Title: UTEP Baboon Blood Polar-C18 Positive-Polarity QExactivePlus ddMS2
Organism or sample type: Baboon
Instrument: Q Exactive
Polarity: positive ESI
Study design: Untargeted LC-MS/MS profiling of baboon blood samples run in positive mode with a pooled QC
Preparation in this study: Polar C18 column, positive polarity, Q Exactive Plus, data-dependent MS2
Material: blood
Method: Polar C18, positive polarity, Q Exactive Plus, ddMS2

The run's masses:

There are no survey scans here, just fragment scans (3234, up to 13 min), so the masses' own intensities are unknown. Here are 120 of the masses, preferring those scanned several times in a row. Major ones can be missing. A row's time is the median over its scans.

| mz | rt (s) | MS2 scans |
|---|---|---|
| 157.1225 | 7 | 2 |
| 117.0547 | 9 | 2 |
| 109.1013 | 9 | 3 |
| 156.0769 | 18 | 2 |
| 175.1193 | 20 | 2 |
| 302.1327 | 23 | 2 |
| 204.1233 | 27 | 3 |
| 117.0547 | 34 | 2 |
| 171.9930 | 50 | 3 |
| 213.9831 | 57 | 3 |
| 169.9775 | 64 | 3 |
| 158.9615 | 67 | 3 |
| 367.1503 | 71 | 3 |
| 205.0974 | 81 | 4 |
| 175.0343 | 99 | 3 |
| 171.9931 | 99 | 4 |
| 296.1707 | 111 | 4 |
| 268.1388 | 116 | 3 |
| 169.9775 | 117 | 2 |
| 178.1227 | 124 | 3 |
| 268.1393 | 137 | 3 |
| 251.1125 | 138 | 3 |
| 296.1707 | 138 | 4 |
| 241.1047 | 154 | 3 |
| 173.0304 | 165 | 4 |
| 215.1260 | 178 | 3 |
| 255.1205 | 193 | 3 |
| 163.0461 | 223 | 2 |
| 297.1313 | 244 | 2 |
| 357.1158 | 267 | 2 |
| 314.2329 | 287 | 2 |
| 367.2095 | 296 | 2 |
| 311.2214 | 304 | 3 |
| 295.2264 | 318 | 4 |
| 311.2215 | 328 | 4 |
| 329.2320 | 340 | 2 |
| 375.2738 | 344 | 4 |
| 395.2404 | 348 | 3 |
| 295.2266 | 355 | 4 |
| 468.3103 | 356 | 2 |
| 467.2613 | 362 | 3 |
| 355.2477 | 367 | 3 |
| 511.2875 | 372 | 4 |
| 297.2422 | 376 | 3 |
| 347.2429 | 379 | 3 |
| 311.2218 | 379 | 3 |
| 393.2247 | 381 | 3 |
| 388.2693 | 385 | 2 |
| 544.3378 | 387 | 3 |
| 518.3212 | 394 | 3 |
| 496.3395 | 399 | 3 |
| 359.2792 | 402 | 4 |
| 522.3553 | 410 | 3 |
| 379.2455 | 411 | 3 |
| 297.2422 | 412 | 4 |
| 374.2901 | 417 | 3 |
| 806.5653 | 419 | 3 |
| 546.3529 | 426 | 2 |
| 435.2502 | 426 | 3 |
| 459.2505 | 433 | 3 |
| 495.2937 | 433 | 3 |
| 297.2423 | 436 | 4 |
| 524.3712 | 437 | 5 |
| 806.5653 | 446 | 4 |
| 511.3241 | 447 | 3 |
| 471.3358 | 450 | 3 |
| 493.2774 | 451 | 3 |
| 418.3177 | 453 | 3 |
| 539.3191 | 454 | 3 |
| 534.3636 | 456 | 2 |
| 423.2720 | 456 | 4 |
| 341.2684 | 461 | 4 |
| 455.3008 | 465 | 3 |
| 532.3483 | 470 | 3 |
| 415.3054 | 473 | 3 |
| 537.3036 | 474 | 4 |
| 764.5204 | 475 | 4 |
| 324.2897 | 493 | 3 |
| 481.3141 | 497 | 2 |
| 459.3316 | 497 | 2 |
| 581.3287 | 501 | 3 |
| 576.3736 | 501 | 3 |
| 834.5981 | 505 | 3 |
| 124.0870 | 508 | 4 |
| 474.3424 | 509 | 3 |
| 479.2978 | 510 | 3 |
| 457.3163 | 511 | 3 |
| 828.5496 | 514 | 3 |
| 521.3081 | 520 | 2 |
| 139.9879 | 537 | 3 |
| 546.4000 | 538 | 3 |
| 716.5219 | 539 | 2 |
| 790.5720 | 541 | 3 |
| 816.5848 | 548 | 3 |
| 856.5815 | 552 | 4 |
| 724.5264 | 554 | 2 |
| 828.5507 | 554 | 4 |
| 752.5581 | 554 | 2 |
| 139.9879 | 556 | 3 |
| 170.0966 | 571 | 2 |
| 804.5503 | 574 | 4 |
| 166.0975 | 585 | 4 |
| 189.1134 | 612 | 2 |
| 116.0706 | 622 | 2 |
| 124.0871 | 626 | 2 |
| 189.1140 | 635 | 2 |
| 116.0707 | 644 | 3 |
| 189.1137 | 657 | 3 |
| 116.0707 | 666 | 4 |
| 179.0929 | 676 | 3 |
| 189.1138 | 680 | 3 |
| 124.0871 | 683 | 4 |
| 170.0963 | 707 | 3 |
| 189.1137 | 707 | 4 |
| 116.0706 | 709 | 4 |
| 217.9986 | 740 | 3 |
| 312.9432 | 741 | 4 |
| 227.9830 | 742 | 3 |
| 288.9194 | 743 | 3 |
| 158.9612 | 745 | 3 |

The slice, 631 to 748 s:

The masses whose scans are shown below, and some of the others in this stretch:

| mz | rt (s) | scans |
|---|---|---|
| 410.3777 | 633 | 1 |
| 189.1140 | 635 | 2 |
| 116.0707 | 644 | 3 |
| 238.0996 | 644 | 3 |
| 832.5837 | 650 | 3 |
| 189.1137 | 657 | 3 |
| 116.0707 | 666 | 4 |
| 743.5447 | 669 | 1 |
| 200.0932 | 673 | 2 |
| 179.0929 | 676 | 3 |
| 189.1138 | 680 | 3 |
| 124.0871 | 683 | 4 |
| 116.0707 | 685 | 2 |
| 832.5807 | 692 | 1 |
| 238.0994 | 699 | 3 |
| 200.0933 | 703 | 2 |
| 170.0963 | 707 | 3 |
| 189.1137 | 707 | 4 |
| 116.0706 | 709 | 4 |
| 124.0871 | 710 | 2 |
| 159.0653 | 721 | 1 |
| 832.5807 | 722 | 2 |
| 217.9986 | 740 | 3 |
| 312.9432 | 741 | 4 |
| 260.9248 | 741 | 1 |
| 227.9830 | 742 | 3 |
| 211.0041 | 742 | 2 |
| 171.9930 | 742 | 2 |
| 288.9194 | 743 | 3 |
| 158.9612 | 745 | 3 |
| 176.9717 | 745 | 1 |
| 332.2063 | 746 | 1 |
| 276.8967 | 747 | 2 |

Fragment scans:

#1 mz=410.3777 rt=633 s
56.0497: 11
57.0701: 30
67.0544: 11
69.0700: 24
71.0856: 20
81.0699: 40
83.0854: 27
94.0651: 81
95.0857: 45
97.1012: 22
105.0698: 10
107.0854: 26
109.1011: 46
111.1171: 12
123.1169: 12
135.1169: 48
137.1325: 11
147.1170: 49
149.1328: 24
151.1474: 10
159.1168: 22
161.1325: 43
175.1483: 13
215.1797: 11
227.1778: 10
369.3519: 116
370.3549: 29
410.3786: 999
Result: Best ion formula, uncertain: C29H48N+. Confidence 0.62.
Peak assignments: m/z 410.3786 C29H48N+ (precursor) | m/z 369.3519 C27H45+ loss of C2H3N | m/z 215.1797 C16H23+ | m/z 175.1483 C13H19+ | m/z 161.1325 C12H17+ | m/z 159.1168 C12H15+ | m/z 151.1474 C11H19+ | m/z 149.1328 C11H17+ | m/z 147.1170 C11H15+ | m/z 137.1325 C10H17+ | m/z 135.1169 C10H15+ | m/z 123.1169 C9H15+ | m/z 111.1171 C8H15+ | m/z 109.1011 C8H13+ | m/z 107.0854 C8H11+ | m/z 105.0698 C8H9+ | m/z 97.1012 C7H13+ | m/z 95.0857 C7H11+ | m/z 94.0651 C6H8N+ | m/z 83.0854 C6H11+ | m/z 81.0699 C6H9+ | m/z 71.0856 C5H11+ | m/z 69.0700 C5H9+ | m/z 67.0544 C5H7+ | m/z 57.0701 C4H9+ | m/z 56.0497 C3H6N+

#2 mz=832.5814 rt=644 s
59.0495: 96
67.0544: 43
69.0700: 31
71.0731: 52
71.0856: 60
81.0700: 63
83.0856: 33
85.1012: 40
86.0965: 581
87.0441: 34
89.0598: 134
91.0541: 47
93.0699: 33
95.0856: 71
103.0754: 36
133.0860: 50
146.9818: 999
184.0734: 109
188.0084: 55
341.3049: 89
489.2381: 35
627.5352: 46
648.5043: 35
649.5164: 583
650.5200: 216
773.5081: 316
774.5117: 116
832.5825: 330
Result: Likely formula C46H84NO8P ([M+Na]+, ion C46H84NNaO8P+). Confidence 0.83. Class: Glycerophospholipids.
Peak assignments: m/z 832.5825 C46H84NNaO8P+ (precursor) | m/z 773.5081 C43H75NaO8P+ loss of C3H9N | m/z 341.3049 C21H41O3+ | m/z 188.0084 C4H8NNaO4P+ | m/z 146.9818 C2H5NaO4P+ | m/z 95.0856 C7H11+ | m/z 91.0541 C7H7+ | m/z 86.0965 C5H12N+ | m/z 81.0700 C6H9+ | m/z 71.0856 C5H11+ | m/z 67.0544 C5H7+ | m/z 59.0495 C3H7O+

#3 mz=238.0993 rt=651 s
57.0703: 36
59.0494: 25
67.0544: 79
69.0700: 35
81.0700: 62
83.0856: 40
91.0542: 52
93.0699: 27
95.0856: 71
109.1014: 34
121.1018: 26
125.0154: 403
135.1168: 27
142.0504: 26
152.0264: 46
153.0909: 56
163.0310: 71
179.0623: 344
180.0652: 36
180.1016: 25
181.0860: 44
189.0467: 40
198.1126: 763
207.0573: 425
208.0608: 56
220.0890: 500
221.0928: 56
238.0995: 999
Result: Likely Ketamine, CNC1(c2ccccc2Cl)CCCCC1=O (C13H16ClNO, [M+H]+). Confidence 0.83. Class: Benzene and substituted derivatives.
Chance of each structure for C13H16ClNO [M+H]+: Ketamine, CNC1(c2ccccc2Cl)CCCCC1=O, p=0.83 | 1-(2-Chloro-N-methylbenzimidoyl)cyclopentanol, CN=C(c1ccccc1Cl)C1(O)CCCC1, p=0.05 | 1-(2-chlorophenyl)-2-methyliminocyclohexan-1-ol, CN=C1CCCCC1(O)c1ccccc1Cl, p=0.04 | none of these, p=0.08
Peak assignments: m/z 238.0995 C13H17ClNO+ (precursor) | m/z 220.0890 C13H15ClN+ loss of H2O | m/z 207.0573 C12H12ClO+ loss of CH5N | m/z 189.0467 C12H10Cl+ | m/z 179.0623 C11H12Cl+ loss of C2H5NO | m/z 163.0310 C10H8Cl+ loss of C3H9NO | m/z 152.0264 C8H7ClN+ loss of C5H10O | m/z 125.0154 C7H6Cl+ chlorobenzyl | m/z 109.1014 C8H13+ | m/z 95.0856 C7H11+ | m/z 91.0542 C7H7+ | m/z 83.0856 C6H11+ | m/z 81.0700 C6H9+ | m/z 69.0700 C5H9+ | m/z 67.0544 C5H7+ | m/z 57.0703 C4H9+

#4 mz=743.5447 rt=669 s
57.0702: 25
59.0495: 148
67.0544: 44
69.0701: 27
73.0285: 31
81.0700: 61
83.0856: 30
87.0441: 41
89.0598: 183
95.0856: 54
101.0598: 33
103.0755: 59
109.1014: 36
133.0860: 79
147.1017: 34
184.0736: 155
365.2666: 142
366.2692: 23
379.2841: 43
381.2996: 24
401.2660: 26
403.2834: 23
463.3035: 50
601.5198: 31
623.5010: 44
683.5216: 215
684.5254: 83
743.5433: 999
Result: Mass differences fit C2H4O2 to 683.5216. Fragments with one fitting formula: 147.1017 C7H15O3+, 133.0860 C6H13O3+, 109.1014 C8H13+, 103.0755 C5H11O2+, 101.0598 C5H9O2+, 95.0856 C7H11+, 89.0598 C4H9O2+, 87.0441 C4H7O2+, 83.0856 C6H11+, 81.0700 C6H9+, 73.0285 C3H5O2+, 69.0701 C5H9+, 67.0544 C5H7+, 59.0495 C3H7O+, 57.0702 C4H9+. Commonly read as 133.0860 (polyethylene glycol unit), 89.0598 (polyethylene glycol unit), though other structures fit.

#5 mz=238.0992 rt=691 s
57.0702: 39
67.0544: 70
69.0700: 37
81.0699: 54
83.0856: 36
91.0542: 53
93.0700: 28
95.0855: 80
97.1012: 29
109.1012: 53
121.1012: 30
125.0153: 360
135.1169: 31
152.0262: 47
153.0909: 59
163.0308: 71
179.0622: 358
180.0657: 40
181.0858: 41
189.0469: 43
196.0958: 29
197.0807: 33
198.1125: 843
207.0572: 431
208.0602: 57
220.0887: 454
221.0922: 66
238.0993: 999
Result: Likely Ketamine, CNC1(c2ccccc2Cl)CCCCC1=O (C13H16ClNO, [M+H]+). Confidence 0.83. Class: Benzene and substituted derivatives.
Chance of each structure for C13H16ClNO [M+H]+: Ketamine, CNC1(c2ccccc2Cl)CCCCC1=O, p=0.83 | 1-(2-Chloro-N-methylbenzimidoyl)cyclopentanol, CN=C(c1ccccc1Cl)C1(O)CCCC1, p=0.05 | 1-(2-chlorophenyl)-2-methyliminocyclohexan-1-ol, CN=C1CCCCC1(O)c1ccccc1Cl, p=0.04 | none of these, p=0.08
Peak assignments: m/z 238.0993 C13H17ClNO+ (precursor) | m/z 220.0887 C13H15ClN+ loss of H2O | m/z 207.0572 C12H12ClO+ loss of CH5N | m/z 189.0469 C12H10Cl+ | m/z 179.0622 C11H12Cl+ loss of C2H5NO | m/z 163.0308 C10H8Cl+ loss of C3H9NO | m/z 152.0262 C8H7ClN+ loss of C5H10O | m/z 125.0153 C7H6Cl+ chlorobenzyl | m/z 109.1012 C8H13+ | m/z 95.0855 C7H11+ | m/z 91.0542 C7H7+ | m/z 83.0856 C6H11+ | m/z 81.0699 C6H9+ | m/z 69.0700 C5H9+ | m/z 67.0544 C5H7+ | m/z 57.0702 C4H9+

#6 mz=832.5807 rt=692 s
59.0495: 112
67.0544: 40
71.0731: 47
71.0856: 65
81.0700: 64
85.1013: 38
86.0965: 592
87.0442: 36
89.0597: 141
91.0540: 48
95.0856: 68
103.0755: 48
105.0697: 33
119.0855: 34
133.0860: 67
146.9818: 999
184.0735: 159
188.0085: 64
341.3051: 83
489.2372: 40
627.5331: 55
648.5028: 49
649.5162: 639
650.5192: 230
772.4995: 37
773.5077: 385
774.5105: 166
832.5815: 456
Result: Likely formula C46H84NO8P ([M+Na]+, ion C46H84NNaO8P+). Confidence 0.75. Class: Glycerophospholipids. This scan alone may not settle the call.
Peak assignments: m/z 832.5815 C46H84NNaO8P+ (precursor) | m/z 773.5077 C43H75NaO8P+ loss of C3H9N | m/z 341.3051 C21H41O3+ | m/z 188.0085 C4H8NNaO4P+ | m/z 146.9818 C2H5NaO4P+ | m/z 103.0755 C5H11O2+ | m/z 95.0856 C7H11+ | m/z 91.0540 C7H7+ | m/z 86.0965 C5H12N+ | m/z 81.0700 C6H9+ | m/z 71.0856 C5H11+ | m/z 59.0495 C3H7O+

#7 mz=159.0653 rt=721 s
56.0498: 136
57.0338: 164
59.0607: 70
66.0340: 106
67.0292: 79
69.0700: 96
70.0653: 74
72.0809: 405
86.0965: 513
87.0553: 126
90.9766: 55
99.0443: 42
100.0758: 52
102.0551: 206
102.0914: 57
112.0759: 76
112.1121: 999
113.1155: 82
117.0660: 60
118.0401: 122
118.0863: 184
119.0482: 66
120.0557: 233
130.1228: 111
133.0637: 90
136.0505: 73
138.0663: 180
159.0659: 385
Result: Fragments with one fitting formula: 120.0557 C6H6N3+, 118.0401 C6H4N3+, 117.0660 C4H9N2O2+, 102.0551 C4H8NO2+, 87.0553 C3H7N2O+, 69.0700 C5H9+, 67.0292 C3H3N2+, 66.0340 C4H4N+, 57.0338 C3H5O+, 56.0498 C3H6N+.

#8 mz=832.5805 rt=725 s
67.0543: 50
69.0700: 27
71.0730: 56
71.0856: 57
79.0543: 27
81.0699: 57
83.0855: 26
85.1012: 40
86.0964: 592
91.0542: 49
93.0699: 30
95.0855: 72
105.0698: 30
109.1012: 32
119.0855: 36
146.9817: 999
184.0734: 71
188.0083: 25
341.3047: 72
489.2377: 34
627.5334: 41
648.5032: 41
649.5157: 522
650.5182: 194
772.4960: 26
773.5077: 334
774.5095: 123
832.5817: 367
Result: Likely formula C46H84NO8P ([M+Na]+, ion C46H84NNaO8P+). Confidence 0.84. Class: Glycerophospholipids.
Peak assignments: m/z 832.5817 C46H84NNaO8P+ (precursor) | m/z 773.5077 C43H75NaO8P+ loss of C3H9N | m/z 341.3047 C21H41O3+ | m/z 146.9817 C2H5NaO4P+ | m/z 95.0855 C7H11+ | m/z 91.0542 C7H7+ | m/z 86.0964 C5H12N+ | m/z 81.0699 C6H9+ | m/z 71.0856 C5H11+ | m/z 67.0543 C5H7+

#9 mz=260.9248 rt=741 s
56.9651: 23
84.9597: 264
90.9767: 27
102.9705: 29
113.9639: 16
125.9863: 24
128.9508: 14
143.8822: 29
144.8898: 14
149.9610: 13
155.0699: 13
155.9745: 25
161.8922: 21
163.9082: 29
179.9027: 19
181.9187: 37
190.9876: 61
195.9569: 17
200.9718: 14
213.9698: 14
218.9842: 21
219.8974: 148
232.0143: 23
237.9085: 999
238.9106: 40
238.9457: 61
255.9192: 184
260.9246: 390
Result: Reads as inorganic or metal-containing ion. Confidence 0.80.

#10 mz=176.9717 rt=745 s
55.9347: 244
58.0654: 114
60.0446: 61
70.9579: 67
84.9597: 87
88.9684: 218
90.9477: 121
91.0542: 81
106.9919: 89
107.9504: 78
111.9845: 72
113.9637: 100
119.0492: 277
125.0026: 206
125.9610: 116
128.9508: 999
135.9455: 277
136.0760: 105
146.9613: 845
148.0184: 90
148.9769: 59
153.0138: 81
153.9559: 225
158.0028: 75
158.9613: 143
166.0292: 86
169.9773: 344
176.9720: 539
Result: Reads as inorganic or metal-containing ion. Confidence 0.80.

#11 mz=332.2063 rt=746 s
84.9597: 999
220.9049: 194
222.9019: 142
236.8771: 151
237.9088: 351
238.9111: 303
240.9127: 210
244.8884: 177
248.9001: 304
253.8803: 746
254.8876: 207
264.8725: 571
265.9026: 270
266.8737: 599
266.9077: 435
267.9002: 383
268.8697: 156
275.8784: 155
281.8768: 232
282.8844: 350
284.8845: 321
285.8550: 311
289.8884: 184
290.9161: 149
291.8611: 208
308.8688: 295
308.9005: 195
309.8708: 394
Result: No confident match or formula.

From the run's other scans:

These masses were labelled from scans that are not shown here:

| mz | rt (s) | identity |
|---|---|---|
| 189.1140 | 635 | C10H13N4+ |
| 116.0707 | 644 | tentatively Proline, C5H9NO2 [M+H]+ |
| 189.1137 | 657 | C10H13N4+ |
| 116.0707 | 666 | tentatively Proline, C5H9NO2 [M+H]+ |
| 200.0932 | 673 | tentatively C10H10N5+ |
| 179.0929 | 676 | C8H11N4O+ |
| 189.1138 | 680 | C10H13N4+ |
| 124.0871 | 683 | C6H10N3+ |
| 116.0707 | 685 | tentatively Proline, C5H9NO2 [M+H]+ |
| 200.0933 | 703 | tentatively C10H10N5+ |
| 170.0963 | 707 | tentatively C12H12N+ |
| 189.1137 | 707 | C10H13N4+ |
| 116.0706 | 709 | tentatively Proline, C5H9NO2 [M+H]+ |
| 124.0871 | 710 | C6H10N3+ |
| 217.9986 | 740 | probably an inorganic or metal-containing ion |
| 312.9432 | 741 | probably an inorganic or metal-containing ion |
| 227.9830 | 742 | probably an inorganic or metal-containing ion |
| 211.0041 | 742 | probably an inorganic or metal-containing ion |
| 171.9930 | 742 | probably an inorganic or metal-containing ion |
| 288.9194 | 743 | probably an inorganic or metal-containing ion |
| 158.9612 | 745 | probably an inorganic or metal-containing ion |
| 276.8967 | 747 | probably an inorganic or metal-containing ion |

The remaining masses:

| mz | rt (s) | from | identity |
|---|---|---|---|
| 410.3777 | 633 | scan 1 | tentatively C29H48N+ |
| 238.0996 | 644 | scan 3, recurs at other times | likely Ketamine, C13H16ClNO [M+H]+ (perhaps background, or a peak's tail) |
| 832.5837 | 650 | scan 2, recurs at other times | probably C46H84NO8P [M+Na]+ (perhaps background, or a peak's tail) |
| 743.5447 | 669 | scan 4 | unknown |
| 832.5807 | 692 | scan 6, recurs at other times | probably C46H84NO8P [M+Na]+ (perhaps background, or a peak's tail) |
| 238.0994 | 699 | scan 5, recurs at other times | likely Ketamine, C13H16ClNO [M+H]+ (perhaps background, or a peak's tail) |
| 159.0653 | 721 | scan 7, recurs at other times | unknown (perhaps background, or a peak's tail) |
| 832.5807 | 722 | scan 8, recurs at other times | probably C46H84NO8P [M+Na]+ (perhaps background, or a peak's tail) |
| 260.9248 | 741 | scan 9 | probably an inorganic or metal-containing ion |
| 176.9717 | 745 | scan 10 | probably an inorganic or metal-containing ion |
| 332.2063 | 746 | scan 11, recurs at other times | unknown (perhaps background, or a peak's tail) |